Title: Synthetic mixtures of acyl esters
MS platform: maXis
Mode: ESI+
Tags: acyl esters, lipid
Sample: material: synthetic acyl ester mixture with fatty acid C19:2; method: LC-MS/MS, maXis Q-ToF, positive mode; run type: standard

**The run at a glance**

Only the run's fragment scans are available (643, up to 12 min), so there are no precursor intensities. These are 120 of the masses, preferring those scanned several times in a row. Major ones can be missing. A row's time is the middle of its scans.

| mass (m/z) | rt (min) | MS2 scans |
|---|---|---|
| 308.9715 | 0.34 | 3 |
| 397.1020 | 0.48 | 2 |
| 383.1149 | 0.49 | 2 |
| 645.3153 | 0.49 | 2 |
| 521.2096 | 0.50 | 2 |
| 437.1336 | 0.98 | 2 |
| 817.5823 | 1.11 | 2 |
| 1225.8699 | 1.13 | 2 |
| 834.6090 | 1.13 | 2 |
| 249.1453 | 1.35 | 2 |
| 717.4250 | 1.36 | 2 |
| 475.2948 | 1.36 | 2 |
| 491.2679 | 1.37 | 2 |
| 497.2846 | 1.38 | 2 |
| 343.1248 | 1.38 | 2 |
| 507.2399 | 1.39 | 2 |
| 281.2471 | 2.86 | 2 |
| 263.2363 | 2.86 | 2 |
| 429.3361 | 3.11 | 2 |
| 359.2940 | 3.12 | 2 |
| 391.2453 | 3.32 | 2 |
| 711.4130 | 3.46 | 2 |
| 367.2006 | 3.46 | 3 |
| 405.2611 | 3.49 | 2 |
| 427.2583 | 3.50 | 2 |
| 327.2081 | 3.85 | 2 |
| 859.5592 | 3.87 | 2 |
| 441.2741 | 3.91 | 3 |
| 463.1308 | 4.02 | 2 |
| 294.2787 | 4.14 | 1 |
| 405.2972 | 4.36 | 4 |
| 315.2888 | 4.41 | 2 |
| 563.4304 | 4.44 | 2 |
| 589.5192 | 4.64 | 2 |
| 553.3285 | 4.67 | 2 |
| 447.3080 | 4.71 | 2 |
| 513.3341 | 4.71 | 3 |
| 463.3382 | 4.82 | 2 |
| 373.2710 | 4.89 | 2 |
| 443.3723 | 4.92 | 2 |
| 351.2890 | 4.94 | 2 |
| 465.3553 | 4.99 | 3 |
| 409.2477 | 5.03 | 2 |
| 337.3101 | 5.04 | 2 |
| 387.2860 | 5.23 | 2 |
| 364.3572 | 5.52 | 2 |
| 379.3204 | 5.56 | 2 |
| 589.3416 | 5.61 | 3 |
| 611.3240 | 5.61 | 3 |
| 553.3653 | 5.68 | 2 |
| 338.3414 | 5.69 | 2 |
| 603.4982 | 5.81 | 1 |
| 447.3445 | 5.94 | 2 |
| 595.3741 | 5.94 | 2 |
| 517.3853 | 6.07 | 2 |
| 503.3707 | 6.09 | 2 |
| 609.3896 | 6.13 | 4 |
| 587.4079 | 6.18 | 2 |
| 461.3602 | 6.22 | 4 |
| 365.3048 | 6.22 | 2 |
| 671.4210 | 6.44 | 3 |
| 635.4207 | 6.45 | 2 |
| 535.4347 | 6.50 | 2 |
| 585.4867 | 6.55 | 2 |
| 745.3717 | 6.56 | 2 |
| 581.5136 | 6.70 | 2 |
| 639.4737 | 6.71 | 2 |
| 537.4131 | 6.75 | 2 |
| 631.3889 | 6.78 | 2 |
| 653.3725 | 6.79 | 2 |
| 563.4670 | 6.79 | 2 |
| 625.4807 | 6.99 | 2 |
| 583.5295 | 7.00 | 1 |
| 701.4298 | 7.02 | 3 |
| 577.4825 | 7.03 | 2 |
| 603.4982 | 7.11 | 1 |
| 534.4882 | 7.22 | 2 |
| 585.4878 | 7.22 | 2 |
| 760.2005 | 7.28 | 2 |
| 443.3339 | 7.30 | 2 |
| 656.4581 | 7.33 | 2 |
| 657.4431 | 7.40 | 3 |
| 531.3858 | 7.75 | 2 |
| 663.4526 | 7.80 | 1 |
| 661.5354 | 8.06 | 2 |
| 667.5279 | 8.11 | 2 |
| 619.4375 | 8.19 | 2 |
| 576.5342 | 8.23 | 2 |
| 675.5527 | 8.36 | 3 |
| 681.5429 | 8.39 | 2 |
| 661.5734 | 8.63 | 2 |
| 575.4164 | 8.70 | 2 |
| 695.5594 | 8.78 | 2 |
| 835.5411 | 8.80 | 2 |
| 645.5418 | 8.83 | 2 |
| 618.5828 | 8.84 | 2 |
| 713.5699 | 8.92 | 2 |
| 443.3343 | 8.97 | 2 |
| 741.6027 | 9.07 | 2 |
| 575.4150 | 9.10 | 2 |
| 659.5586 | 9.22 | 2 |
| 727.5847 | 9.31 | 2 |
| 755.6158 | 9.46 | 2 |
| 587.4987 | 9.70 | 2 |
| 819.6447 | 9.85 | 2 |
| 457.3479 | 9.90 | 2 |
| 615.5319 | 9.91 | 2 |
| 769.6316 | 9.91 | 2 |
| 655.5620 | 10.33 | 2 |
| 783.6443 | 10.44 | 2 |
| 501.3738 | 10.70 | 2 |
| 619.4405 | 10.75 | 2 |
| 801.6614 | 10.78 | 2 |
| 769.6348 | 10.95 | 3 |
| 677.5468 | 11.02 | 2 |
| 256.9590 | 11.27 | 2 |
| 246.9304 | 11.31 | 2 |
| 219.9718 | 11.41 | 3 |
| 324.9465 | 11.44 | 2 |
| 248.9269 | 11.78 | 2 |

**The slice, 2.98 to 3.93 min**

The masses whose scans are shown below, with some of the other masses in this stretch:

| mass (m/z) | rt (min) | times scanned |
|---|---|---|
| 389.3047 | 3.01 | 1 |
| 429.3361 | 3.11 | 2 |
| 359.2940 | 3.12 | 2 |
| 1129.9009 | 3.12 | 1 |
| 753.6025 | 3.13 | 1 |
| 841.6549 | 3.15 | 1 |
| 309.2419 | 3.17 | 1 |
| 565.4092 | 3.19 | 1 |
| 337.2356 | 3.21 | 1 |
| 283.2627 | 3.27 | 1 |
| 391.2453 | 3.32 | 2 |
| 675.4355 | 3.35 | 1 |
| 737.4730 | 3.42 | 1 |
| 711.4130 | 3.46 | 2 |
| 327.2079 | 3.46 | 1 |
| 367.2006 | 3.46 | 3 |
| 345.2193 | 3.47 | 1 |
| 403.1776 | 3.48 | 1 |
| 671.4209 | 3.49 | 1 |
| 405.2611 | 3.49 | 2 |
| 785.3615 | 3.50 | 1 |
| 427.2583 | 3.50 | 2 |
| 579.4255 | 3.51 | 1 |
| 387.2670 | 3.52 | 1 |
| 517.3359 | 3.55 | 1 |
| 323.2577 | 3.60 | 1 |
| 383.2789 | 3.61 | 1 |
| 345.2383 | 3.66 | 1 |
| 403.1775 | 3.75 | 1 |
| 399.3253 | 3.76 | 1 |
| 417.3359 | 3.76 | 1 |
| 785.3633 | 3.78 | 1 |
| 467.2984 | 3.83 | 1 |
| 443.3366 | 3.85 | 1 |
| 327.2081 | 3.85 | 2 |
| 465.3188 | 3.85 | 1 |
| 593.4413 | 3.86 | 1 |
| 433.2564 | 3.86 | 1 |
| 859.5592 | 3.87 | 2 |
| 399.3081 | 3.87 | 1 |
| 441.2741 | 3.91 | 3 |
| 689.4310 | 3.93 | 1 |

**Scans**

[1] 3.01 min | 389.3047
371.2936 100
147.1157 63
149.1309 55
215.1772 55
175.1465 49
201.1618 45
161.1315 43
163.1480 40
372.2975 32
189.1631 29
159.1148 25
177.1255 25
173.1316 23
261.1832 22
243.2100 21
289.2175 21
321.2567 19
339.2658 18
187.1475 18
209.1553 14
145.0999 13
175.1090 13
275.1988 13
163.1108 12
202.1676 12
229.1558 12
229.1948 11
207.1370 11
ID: Composition C25H41O3+; not identified further. Likely class: Steroids and steroid derivatives.
Fragment ions: 145.0999 C11H13+; 147.1157 C11H15+; 161.1315 C12H17+; 163.1108 C11H15O+; 173.1316 C13H17+; 175.1465 C13H19+; 177.1255 C12H17O+; 187.1475 C14H19+; 189.1631 C14H21+; 201.1618 C15H21+; 207.1370 C13H19O2+; 215.1772 C16H23+; 243.2100 C18H27+; 261.1832 C17H25O2+; 275.1988 C18H27O2+; 321.2567 C24H33+; 339.2658 C24H35O+

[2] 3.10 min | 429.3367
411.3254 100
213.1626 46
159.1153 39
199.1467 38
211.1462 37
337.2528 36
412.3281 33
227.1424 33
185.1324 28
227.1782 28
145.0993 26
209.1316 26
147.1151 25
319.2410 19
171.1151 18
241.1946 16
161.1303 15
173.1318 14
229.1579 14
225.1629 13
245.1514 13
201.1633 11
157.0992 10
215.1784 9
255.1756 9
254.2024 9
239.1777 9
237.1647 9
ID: Ion formula probably C28H45O3+. Likely class: Steroids and steroid derivatives.
Fragment ions: 145.0993 C11H13+; 147.1151 C11H15+; 159.1153 C12H15+; 171.1151 C13H15+; 173.1318 C13H17+; 199.1467 C15H19+; 201.1633 C15H21+; 209.1316 C16H17+; 211.1462 C16H19+; 213.1626 C16H21+; 215.1784 C16H23+; 225.1629 C17H21+; 227.1424 C16H19O+; 227.1782 C17H23+; 229.1579 C16H21O+; 239.1777 C18H23+; 245.1514 C16H21O2+

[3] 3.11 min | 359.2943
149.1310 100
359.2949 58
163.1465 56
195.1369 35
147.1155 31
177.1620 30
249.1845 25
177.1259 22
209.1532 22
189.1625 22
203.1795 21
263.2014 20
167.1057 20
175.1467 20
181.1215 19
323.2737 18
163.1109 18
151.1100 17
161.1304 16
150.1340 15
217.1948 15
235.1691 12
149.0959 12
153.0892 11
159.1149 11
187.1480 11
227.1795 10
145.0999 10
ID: By mass alone: 167.1057 C10H15O2+, 163.1109 C11H15O+, 147.1155 C11H15+, 145.0999 C11H13+. Formula: undetermined. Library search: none.

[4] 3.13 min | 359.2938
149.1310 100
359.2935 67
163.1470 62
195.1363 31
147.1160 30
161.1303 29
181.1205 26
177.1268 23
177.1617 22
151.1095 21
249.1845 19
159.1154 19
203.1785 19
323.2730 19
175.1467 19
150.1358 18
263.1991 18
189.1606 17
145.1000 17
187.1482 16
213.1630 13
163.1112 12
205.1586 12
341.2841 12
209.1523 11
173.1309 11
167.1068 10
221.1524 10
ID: Composition C24H39O2+; not identified further. Likely class: Steroids and steroid derivatives.
Fragment ions: 145.1000 C11H13+; 147.1160 C11H15+; 159.1154 C12H15+; 163.1112 C11H15O+; 173.1309 C13H17+; 175.1467 C13H19+; 177.1268 C12H17O+; 181.1205 C11H17O2+; 195.1363 C12H19O2+; 203.1785 C15H23+; 209.1523 C13H21O2+; 213.1630 C16H21+; 221.1524 C14H21O2+; 263.1991 C17H27O2+; 359.2935 C24H39O2+ precursor

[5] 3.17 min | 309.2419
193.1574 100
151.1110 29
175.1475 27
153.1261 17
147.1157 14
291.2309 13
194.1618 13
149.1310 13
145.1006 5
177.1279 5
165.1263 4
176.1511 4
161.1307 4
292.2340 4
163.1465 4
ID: Composition C19H33O3+; not identified further.
Fragment ions: 145.1006 C11H13+; 147.1157 C11H15+; 151.1110 C10H15O+; 153.1261 C10H17O+; 161.1307 C12H17+; 165.1263 C11H17O+; 175.1475 C13H19+; 193.1574 C13H21O+

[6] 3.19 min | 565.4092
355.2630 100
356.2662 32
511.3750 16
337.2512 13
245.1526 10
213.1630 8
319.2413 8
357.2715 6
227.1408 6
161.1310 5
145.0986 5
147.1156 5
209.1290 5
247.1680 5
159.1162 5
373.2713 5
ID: Neutral losses: 3 H2O to 511.3750. By mass alone: 161.1310 C12H17+, 147.1156 C11H15+. Formula: undetermined. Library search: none.

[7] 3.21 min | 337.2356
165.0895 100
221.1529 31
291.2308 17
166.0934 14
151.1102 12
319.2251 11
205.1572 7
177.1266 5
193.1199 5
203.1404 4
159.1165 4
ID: Likely formula C20H32O4 ([M+H]+, ion C20H33O4+).
Fragment ions: 151.1102 C10H15O+; 159.1165 C12H15+; 165.0895 C10H13O2+; 177.1266 C12H17O+; 205.1572 C14H21O+; 221.1529 C14H21O2+; 319.2251 C20H31O3+

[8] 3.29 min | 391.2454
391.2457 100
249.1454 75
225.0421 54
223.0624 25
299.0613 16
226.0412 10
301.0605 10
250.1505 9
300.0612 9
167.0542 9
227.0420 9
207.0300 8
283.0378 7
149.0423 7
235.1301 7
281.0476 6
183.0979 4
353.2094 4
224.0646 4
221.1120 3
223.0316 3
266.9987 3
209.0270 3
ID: Likely siloxane background ion.

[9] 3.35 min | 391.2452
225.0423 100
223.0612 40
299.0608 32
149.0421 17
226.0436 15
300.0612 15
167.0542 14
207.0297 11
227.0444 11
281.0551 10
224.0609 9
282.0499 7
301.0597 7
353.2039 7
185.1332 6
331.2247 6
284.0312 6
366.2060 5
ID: Likely siloxane background ion.

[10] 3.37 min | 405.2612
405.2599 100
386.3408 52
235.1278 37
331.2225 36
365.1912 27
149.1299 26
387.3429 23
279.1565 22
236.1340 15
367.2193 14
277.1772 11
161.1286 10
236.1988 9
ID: Ion formula probably C22H38NaO5+. A better scan would help confirm this.

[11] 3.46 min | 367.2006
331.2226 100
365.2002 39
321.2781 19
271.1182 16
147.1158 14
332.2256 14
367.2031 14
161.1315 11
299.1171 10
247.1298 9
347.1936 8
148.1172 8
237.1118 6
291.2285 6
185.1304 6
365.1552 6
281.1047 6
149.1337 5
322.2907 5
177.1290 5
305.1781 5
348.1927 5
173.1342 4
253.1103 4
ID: Neutral losses: HCl to 331.2226. By mass alone: 161.1315 C12H17+, 147.1158 C11H15+. Formula: undetermined. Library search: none.

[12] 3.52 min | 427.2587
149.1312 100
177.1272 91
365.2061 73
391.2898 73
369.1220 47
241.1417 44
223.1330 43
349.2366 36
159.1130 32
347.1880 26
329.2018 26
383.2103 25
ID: Ion formula probably C25H35N2O4+.

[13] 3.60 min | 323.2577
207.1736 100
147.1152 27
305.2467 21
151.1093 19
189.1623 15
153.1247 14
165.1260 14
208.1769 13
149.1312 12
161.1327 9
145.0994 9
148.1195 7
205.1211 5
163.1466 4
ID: Likely formula C20H34O3 ([M+H]+, ion C20H35O3+).
Fragment ions: 145.0994 C11H13+; 147.1152 C11H15+; 165.1260 C11H17O+; 189.1623 C14H21+; 207.1736 C14H23O+; 305.2467 C20H33O2+

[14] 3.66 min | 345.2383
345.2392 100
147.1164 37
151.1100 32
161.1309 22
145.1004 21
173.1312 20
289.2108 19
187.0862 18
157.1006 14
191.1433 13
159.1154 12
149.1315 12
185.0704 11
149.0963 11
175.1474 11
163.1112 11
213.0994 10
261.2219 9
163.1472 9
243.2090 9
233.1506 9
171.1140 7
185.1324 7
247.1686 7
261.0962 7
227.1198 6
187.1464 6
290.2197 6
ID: Ion formula probably C20H34NaO3+. This ion alone may not settle the call.
Fragment ions: 145.1004 C11H13+; 147.1164 C11H15+; 151.1100 C10H15O+; 157.1006 C12H13+; 159.1154 C12H15+; 161.1309 C12H17+; 163.1112 C11H15O+; 173.1312 C13H17+; 175.1474 C13H19+; 187.1464 C14H19+; 233.1506 C13H22NaO2+; 243.2090 C18H27+; 247.1686 C16H23O2+; 345.2392 C20H34NaO3+ precursor

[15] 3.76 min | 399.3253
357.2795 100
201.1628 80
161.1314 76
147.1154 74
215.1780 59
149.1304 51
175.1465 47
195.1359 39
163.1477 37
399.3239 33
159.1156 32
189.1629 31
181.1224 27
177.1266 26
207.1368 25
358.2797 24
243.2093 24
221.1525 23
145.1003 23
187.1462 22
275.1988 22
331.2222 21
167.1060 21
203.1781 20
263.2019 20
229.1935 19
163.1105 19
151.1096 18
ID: Ion formula probably C27H43O2+. Likely class: Steroids and steroid derivatives.
Fragment ions: 145.1003 C11H13+; 147.1154 C11H15+; 159.1156 C12H15+; 161.1314 C12H17+; 163.1105 C11H15O+; 167.1060 C10H15O2+; 175.1465 C13H19+; 177.1266 C12H17O+; 187.1462 C14H19+; 189.1629 C14H21+; 195.1359 C12H19O2+; 201.1628 C15H21+; 203.1781 C15H23+; 207.1368 C13H19O2+; 215.1780 C16H23+; 221.1525 C14H21O2+; 229.1935 C17H25+; 243.2093 C18H27+; 275.1988 C18H27O2+; 399.3239 C27H43O2+ precursor

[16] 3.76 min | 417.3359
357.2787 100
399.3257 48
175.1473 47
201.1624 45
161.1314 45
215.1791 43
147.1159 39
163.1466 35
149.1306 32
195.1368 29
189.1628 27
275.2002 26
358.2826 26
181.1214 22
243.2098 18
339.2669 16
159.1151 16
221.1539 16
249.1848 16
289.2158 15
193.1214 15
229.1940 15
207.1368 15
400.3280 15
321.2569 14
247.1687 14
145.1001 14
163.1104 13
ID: Composition C27H45O3+; not identified further. Likely class: Steroids and steroid derivatives.
Chance of each structure for C27H46O4 [M+H-H2O]+: 12% CC(C)OC(=O)CCC(C)C1CCC2C3CC(O)C4CC(O)CCC4(C)C3CCC12C (in silico); 12% CC(C)OC(=O)CCC(C)C1CCC2C3C(O)CC4CC(O)CCC4(C)C3CCC12C; 6% CC(C)OC1CC2CC(O)CCC2(C)C2CCC3(C)C(C(C)CCC(=O)O)CCC3C12; 70% other
Fragment ions: 145.1001 C11H13+; 147.1159 C11H15+; 159.1151 C12H15+; 161.1314 C12H17+; 163.1104 C11H15O+; 175.1473 C13H19+; 181.1214 C11H17O2+; 189.1628 C14H21+; 193.1214 C12H17O2+; 195.1368 C12H19O2+; 201.1624 C15H21+; 207.1368 C13H19O2+; 215.1791 C16H23+; 229.1940 C17H25+; 243.2098 C18H27+; 247.1687 C16H23O2+; 339.2669 C24H35O+

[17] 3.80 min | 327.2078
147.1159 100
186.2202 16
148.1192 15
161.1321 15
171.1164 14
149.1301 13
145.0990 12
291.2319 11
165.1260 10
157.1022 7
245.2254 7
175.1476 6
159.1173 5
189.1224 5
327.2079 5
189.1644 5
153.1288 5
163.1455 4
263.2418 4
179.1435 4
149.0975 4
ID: By mass alone: 171.1164 C13H15+, 165.1260 C11H17O+, 147.1159 C11H15+. Candidate ion formulas, none certain: C18H32O3P+, score 0.10. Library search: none.

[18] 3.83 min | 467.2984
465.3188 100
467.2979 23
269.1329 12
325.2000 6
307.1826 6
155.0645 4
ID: Ion formula probably C24H44NaO7+. A better scan would help confirm this. Some main peaks are unassigned, so the spectrum may be mixed.

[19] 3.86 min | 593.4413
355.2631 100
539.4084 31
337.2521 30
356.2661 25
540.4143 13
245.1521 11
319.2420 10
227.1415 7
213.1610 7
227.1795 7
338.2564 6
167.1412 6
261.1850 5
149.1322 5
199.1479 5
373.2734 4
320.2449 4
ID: Likely formula C35H60O7 ([M+H]+, ion C35H61O7+). Some main peaks are unassigned, so the spectrum may be mixed.

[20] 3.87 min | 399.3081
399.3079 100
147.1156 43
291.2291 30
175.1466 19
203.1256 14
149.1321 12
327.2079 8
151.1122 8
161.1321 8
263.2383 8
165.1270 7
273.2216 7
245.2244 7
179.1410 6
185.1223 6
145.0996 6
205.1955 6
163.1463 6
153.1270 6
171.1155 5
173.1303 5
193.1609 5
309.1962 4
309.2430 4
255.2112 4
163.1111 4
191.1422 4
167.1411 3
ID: By mass alone: 171.1155 C13H15+, 163.1111 C11H15O+, 147.1156 C11H15+. Formula: undetermined. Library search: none.

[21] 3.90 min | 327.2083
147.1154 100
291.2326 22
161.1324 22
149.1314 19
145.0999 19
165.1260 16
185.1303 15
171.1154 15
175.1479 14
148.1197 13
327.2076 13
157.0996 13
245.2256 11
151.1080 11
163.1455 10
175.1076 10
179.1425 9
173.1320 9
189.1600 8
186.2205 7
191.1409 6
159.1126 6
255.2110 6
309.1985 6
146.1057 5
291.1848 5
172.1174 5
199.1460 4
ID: Ion formula probably C20H32KO+. This ion alone may not settle the call.
Fragment ions: 145.0999 C11H13+; 147.1154 C11H15+; 157.0996 C12H13+; 161.1324 C12H17+; 165.1260 C11H17O+; 171.1154 C13H15+; 173.1320 C13H17+; 175.1479 C13H19+; 179.1425 C12H19O+; 199.1460 C15H19+; 245.2256 C18H29+; 327.2076 C20H32KO+ precursor

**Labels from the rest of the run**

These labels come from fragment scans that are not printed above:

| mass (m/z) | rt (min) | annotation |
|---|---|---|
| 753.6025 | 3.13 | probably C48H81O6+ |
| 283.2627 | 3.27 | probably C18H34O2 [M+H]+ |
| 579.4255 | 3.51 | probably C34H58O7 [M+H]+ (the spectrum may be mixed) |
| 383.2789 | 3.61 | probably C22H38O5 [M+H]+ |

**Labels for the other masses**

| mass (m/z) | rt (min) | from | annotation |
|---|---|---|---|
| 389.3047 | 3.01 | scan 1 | C25H41O3+ |
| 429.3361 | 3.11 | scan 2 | tentatively C28H45O3+ |
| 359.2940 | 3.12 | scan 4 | C24H39O2+ |
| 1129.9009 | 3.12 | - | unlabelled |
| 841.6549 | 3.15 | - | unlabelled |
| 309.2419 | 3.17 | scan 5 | C19H33O3+ |
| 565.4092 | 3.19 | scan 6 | unlabelled |
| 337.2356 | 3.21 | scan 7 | probably C20H32O4 [M+H]+ |
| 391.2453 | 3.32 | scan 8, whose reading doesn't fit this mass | unlabelled |
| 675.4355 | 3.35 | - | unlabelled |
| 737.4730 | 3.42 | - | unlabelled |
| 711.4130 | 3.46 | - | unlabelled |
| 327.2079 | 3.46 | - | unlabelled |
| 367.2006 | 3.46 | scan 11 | unlabelled |
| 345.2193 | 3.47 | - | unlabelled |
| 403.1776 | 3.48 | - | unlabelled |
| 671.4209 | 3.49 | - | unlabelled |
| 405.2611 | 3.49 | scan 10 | tentatively C22H38NaO5+ |
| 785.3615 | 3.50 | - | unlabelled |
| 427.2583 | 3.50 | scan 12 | tentatively C25H35N2O4+ |
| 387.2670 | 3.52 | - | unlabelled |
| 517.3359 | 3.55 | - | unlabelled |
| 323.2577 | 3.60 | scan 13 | probably C20H34O3 [M+H]+ |
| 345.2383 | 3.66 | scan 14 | tentatively C20H34NaO3+ |
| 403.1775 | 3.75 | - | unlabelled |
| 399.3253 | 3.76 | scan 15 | tentatively C27H43O2+ |
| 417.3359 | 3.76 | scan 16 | C27H45O3+ |
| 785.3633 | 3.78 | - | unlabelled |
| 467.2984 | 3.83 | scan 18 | tentatively C24H44NaO7+ (the spectrum may be mixed) |
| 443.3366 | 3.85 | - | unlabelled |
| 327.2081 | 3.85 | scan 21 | tentatively C20H32KO+ |
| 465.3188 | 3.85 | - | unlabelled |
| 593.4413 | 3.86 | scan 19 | probably C35H60O7 [M+H]+ (the spectrum may be mixed) |
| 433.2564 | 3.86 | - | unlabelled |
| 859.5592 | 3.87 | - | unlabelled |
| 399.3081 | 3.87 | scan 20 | unlabelled |
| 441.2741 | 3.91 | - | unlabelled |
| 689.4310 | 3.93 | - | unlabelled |